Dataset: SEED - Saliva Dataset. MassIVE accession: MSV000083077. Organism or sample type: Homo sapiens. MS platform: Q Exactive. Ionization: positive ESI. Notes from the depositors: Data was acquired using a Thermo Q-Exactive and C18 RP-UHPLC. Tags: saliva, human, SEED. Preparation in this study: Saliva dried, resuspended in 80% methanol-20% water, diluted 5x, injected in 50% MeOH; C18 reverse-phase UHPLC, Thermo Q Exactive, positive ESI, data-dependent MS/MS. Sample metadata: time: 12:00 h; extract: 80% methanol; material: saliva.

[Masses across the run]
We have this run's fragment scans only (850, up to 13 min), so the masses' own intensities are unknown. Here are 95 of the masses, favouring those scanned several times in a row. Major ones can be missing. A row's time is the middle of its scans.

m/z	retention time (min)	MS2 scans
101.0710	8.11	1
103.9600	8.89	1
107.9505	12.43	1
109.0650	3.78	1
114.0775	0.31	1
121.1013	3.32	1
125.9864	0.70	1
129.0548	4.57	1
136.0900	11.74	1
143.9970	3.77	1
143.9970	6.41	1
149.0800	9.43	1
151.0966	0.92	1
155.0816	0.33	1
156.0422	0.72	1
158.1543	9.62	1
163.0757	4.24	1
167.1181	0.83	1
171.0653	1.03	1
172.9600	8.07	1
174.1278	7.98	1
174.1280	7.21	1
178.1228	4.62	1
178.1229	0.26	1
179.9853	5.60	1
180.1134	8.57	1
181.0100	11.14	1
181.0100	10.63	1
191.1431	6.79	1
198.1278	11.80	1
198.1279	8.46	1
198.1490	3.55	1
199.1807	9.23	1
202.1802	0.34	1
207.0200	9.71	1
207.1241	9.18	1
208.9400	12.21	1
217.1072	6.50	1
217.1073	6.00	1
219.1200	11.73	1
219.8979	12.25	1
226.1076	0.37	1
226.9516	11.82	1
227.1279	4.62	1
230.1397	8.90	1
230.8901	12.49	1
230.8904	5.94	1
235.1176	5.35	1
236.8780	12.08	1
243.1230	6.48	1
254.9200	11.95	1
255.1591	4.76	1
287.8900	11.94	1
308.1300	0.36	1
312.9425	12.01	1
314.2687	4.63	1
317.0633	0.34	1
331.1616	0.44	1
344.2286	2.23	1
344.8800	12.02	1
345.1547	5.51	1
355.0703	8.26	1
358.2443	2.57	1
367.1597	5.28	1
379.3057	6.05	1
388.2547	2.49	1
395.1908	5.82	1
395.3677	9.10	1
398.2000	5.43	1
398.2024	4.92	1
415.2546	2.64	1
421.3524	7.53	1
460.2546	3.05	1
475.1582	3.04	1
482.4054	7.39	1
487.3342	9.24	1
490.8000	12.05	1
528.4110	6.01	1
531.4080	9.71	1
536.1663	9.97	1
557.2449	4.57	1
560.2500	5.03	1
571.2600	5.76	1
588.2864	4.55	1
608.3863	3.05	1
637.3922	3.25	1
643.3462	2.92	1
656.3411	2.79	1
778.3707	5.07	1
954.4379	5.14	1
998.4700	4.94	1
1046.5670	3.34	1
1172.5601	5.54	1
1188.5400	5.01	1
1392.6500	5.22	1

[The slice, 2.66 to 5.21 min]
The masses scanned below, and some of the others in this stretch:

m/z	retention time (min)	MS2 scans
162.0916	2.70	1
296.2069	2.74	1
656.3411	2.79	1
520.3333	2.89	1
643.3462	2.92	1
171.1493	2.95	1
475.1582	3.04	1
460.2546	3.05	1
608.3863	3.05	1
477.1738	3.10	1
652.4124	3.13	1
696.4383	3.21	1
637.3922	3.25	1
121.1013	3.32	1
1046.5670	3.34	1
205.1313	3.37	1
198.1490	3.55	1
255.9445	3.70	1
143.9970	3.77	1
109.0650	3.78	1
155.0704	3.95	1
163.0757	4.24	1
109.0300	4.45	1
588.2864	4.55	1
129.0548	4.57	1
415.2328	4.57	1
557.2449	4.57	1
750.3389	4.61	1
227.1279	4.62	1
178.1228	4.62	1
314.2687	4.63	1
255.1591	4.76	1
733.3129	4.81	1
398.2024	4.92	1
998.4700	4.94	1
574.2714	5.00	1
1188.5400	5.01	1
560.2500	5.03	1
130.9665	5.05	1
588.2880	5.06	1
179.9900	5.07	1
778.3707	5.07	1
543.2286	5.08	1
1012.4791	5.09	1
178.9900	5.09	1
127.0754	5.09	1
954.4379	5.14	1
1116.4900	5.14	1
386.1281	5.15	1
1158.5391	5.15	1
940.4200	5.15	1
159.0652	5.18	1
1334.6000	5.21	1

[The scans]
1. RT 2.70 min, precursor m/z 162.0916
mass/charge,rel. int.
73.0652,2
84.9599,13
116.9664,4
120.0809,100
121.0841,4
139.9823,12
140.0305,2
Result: Ion formula C10H12NO+; adduct and structure open. Possibly formed in the source.
Fragment ions: 120.0809 C8H10N+ (loss of C2H2O)

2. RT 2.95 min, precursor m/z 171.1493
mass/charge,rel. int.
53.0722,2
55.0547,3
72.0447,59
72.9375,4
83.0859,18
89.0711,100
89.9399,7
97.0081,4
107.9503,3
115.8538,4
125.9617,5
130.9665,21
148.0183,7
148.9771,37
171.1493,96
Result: Tentatively 3-Cyclohexyl-1,1-dimethylurea, CN(C)C(=O)NC1CCCCC1 (C9H18N2O, [M+H]+).
Fragment ions: 72.0447 C3H6NO+ (loss of C6H13N); 83.0859 C6H11+ (loss of C3H8N2O); 89.0711 C3H9N2O+ (loss of C6H10); 171.1493 C9H19N2O+ precursor
Structure candidates for C9H18N2O [M+H]+, most likely first: 3-Cyclohexyl-1,1-dimethylurea, CN(C)C(=O)NC1CCCCC1: 59%; not listed: 41%

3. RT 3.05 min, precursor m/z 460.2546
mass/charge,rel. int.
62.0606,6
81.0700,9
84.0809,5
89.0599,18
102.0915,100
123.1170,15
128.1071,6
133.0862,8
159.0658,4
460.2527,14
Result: Candidate ion formulas, none certain: C22H38NO9+ 0.84. Assuming C22H38NO9+: fragments: 159.0658 C7H11O4+, 133.0862 C6H13O3+, 123.1170 C9H15+, 89.0599 C4H9O2+, 81.0700 C6H9+. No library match.

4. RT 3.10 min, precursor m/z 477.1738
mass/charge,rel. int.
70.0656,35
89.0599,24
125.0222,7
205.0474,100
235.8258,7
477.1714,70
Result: Small ions: 89.0599 C4H9O2+, 70.0656 C4H8N+. Possible markers: 89.0599 (polyethylene glycol unit), 70.0656 (proline immonium). Formula: undetermined. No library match.

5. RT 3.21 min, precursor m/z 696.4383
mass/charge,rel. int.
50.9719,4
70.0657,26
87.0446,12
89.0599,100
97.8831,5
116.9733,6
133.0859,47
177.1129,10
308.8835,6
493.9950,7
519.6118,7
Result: Ion formula C30H66NO16+; adduct and structure open. Likely class: Organooxygen compounds.
Fragment ions: 87.0446 C4H7O2+; 89.0599 C4H9O2+; 133.0859 C6H13O3+; 177.1129 C8H17O4+

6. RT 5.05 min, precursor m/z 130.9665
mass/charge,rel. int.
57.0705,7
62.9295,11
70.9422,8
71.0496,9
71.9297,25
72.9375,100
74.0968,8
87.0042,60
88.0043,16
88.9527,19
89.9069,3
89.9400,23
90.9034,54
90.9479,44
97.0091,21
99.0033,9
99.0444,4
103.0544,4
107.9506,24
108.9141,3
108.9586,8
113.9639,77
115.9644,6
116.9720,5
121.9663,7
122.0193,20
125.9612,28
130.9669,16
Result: Likely iron adduct ion: FeC2H5NO2+.

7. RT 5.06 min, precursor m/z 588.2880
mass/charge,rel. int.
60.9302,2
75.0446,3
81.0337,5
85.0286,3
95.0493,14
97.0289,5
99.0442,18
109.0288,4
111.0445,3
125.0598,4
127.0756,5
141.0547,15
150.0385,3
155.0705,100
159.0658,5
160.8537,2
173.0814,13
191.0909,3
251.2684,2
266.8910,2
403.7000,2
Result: Ion formula probably C24H46NO15+.
Fragment ions: 81.0337 C5H5O+; 95.0493 C6H7O+; 97.0289 C5H5O2+; 99.0442 C5H7O2+; 127.0756 C7H11O2+; 141.0547 C7H9O3+; 155.0705 C8H11O3+; 159.0658 C7H11O4+; 173.0814 C8H13O4+

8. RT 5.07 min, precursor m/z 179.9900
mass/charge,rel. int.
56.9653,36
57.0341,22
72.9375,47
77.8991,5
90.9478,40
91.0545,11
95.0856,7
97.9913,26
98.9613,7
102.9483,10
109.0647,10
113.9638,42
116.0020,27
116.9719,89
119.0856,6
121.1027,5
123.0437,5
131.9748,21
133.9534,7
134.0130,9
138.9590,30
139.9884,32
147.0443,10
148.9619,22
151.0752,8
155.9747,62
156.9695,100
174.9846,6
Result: Reads as inorganic or metal-containing ion.

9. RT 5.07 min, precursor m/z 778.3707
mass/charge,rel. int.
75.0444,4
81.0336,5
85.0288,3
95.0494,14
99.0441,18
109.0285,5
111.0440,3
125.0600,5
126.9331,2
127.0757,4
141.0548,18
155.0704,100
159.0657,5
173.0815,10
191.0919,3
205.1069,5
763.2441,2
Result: Ion formula probably C32H60NO20+.
Fragment ions: 81.0336 C5H5O+; 95.0494 C6H7O+; 99.0441 C5H7O2+; 109.0285 C6H5O2+; 125.0600 C7H9O2+; 141.0548 C7H9O3+; 155.0704 C8H11O3+; 159.0657 C7H11O4+; 173.0815 C8H13O4+; 205.1069 C9H17O5+

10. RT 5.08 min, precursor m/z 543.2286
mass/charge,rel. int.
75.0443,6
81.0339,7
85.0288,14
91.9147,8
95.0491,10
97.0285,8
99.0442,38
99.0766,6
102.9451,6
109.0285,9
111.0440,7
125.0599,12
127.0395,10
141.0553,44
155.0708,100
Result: Ion formula probably C22H39O15+. This ion alone may not settle the call.
Fragment ions: 75.0443 C3H7O2+; 81.0339 C5H5O+; 85.0288 C4H5O2+; 95.0491 C6H7O+; 97.0285 C5H5O2+; 99.0442 C5H7O2+; 109.0285 C6H5O2+; 111.0440 C6H7O2+; 125.0599 C7H9O2+; 127.0395 C6H7O3+; 141.0553 C7H9O3+; 155.0708 C8H11O3+

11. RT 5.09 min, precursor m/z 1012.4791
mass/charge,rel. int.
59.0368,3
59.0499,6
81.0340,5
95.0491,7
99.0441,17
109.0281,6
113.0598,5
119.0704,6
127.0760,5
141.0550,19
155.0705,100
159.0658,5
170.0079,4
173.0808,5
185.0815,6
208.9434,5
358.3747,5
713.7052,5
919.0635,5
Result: Small ions: 155.0705 C8H11O3+, 141.0550 C7H9O3+, 119.0704 C5H11O3+, 99.0441 C5H7O2+, 95.0491 C6H7O+, 59.0499 C3H7O+. Formula: undetermined. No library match.

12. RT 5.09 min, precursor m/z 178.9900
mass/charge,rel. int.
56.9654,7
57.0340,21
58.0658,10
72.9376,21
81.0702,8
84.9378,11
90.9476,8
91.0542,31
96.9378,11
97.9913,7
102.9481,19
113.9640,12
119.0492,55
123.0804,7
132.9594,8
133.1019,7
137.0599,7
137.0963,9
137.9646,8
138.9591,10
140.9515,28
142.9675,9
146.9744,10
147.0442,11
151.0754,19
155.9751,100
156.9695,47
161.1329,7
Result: Likely iron adduct ion: FeC6H7N2O+.

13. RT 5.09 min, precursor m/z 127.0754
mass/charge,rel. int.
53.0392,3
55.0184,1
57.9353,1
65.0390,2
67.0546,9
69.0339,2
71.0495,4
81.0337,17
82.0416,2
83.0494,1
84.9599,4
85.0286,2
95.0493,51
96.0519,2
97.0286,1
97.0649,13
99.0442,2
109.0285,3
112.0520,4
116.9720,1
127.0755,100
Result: C7H11O2+; most likely C7H10O2 as [M+H]+. No structure assigned.
Fragment ions: 53.0392 C4H5+ (loss of C3H6O2); 65.0390 C5H5+ (loss of C2H6O2); 67.0546 C5H7+ (loss of C2H4O2); 69.0339 C4H5O+ (loss of C3H6O); 71.0495 C4H7O+ (loss of C3H4O); 81.0337 C5H5O+ (loss of C2H6O); 95.0493 C6H7O+ (loss of CH4O); 97.0649 C6H9O+ (loss of CH2O); 127.0755 C7H11O2+ precursor

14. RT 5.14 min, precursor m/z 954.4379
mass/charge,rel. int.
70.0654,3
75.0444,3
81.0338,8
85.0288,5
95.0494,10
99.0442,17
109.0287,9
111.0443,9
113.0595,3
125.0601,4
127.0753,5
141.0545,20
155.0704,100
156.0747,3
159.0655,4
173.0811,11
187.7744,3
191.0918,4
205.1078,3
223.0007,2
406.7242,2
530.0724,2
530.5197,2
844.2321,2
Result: Small ions: 155.0704 C8H11O3+, 111.0443 C6H7O2+, 109.0287 C6H5O2+, 99.0442 C5H7O2+, 95.0494 C6H7O+, 81.0338 C5H5O+. Formula: undetermined. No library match.

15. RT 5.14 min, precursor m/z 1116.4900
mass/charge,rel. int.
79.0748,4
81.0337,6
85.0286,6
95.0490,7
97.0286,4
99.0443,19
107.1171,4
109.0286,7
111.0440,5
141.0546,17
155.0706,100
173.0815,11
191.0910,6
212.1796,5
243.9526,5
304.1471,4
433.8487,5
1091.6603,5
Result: Small ions: 155.0706 C8H11O3+, 141.0546 C7H9O3+, 109.0286 C6H5O2+, 99.0443 C5H7O2+, 85.0286 C4H5O2+, 81.0337 C5H5O+. Formula: undetermined. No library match.

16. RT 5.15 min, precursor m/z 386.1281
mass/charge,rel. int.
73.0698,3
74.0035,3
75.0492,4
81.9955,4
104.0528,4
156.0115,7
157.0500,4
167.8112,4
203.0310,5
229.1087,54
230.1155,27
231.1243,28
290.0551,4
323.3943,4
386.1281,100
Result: C18H20N5O3S+; most likely C18H19N5O3S as [M+H]+. No structure assigned.
Fragment ions: 104.0528 C4H10NS+; 156.0115 C6H6NO2S+; 229.1087 C12H13N4O+; 231.1243 C12H15N4O+; 386.1281 C18H20N5O3S+ precursor
Structure candidates for C18H19N5O3S [M+H]+, most likely first: Nc1ccc(S(=O)(=O)Nc2nc3ccccc3nc2N2CCOCC2)cc1: 26%; not listed: 74%

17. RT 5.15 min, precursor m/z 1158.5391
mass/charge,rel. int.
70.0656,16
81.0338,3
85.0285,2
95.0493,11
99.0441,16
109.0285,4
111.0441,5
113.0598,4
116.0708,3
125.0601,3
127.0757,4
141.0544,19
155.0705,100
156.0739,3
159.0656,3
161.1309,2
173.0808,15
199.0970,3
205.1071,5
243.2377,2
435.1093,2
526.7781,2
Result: Ion formula probably C48H88NO30+.
Fragment ions: 95.0493 C6H7O+; 99.0441 C5H7O2+; 111.0441 C6H7O2+; 113.0598 C6H9O2+; 127.0757 C7H11O2+; 141.0544 C7H9O3+; 155.0705 C8H11O3+; 173.0808 C8H13O4+; 205.1071 C9H17O5+

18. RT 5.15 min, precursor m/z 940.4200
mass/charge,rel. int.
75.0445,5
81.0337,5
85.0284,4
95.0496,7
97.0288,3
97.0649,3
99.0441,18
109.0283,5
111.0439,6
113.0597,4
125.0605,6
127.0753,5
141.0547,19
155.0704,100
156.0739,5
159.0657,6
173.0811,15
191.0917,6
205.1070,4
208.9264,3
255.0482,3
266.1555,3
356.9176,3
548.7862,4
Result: Small ions: 159.0657 C7H11O4+, 155.0704 C8H11O3+, 141.0547 C7H9O3+, 125.0605 C7H9O2+, 99.0441 C5H7O2+, 95.0496 C6H7O+, 75.0445 C3H7O2+. Formula: undetermined. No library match.

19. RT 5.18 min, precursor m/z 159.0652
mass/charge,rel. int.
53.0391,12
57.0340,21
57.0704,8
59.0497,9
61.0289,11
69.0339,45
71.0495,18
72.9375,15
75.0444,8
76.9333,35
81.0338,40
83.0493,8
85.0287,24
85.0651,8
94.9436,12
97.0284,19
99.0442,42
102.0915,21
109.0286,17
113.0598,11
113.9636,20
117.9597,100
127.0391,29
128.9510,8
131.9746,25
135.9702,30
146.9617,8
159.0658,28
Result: C7H11O4+; most likely C7H10O4 as [M+H]+. No structure assigned.
Fragment ions: 53.0391 C4H5+; 57.0340 C3H5O+; 57.0704 C4H9+; 59.0497 C3H7O+; 61.0289 C2H5O2+ (loss of C5H6O2); 69.0339 C4H5O+ (loss of C3H6O3); 71.0495 C4H7O+ (loss of C3H4O3); 75.0444 C3H7O2+ (loss of C4H4O2); 81.0338 C5H5O+ (loss of C2H6O3); 83.0493 C5H7O+ (loss of C2H4O3); 85.0287 C4H5O2+ (loss of C3H6O2); 85.0651 C5H9O+ (loss of C2H2O3); 97.0284 C5H5O2+ (loss of C2H6O2); 99.0442 C5H7O2+ (loss of C2H4O2); 109.0286 C6H5O2+; 113.0598 C6H9O2+ (loss of CH2O2); 127.0391 C6H7O3+ (loss of CH4O); 159.0658 C7H11O4+ precursor

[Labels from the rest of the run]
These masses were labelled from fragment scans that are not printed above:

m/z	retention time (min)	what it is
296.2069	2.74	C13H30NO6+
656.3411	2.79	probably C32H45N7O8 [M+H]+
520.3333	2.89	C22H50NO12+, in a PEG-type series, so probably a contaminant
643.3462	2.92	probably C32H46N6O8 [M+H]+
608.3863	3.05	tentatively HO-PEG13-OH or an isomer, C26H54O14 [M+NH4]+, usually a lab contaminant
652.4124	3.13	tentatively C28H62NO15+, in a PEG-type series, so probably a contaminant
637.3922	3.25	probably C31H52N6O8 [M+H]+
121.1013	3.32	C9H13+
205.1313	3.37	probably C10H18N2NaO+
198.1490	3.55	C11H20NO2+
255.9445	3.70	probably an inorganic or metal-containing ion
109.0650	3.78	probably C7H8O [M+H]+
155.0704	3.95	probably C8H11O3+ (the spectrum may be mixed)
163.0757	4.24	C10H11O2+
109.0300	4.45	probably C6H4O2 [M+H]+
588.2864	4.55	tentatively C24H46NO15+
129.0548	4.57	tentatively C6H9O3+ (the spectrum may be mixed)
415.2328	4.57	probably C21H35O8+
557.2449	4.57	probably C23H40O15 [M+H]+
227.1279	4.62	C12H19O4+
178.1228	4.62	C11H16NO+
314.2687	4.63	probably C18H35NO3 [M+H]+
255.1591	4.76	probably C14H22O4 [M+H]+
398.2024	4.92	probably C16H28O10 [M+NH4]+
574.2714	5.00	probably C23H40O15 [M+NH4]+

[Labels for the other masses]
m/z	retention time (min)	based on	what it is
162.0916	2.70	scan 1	C10H12NO+
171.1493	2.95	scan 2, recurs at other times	tentatively 3-Cyclohexyl-1,1-dimethylurea, C9H18N2O [M+H]+ (perhaps background, or a peak's tail)
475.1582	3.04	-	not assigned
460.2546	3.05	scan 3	not assigned
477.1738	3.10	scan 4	not assigned
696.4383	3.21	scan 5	C30H66NO16+, in a PEG-type series, so probably a contaminant
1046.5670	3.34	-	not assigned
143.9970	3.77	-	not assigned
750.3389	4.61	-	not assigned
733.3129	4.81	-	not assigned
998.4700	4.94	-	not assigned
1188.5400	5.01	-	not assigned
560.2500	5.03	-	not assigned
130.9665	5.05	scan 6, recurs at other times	probably an iron adduct ion (perhaps background, or a peak's tail)
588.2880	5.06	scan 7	tentatively C24H46NO15+
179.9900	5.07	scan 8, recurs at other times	probably an inorganic or metal-containing ion (perhaps background, or a peak's tail)
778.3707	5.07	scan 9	tentatively C32H60NO20+
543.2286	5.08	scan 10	tentatively C22H39O15+
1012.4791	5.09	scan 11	not assigned
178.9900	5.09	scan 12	probably an iron adduct ion
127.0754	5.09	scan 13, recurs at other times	probably C7H10O2 [M+H]+ (perhaps background, or a peak's tail)
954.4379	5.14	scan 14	not assigned
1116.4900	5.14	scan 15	not assigned
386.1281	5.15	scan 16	probably C18H19N5O3S [M+H]+
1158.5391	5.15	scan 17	tentatively C48H88NO30+
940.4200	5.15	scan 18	not assigned
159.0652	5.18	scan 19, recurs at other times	probably C7H10O4 [M+H]+ (perhaps background, or a peak's tail)
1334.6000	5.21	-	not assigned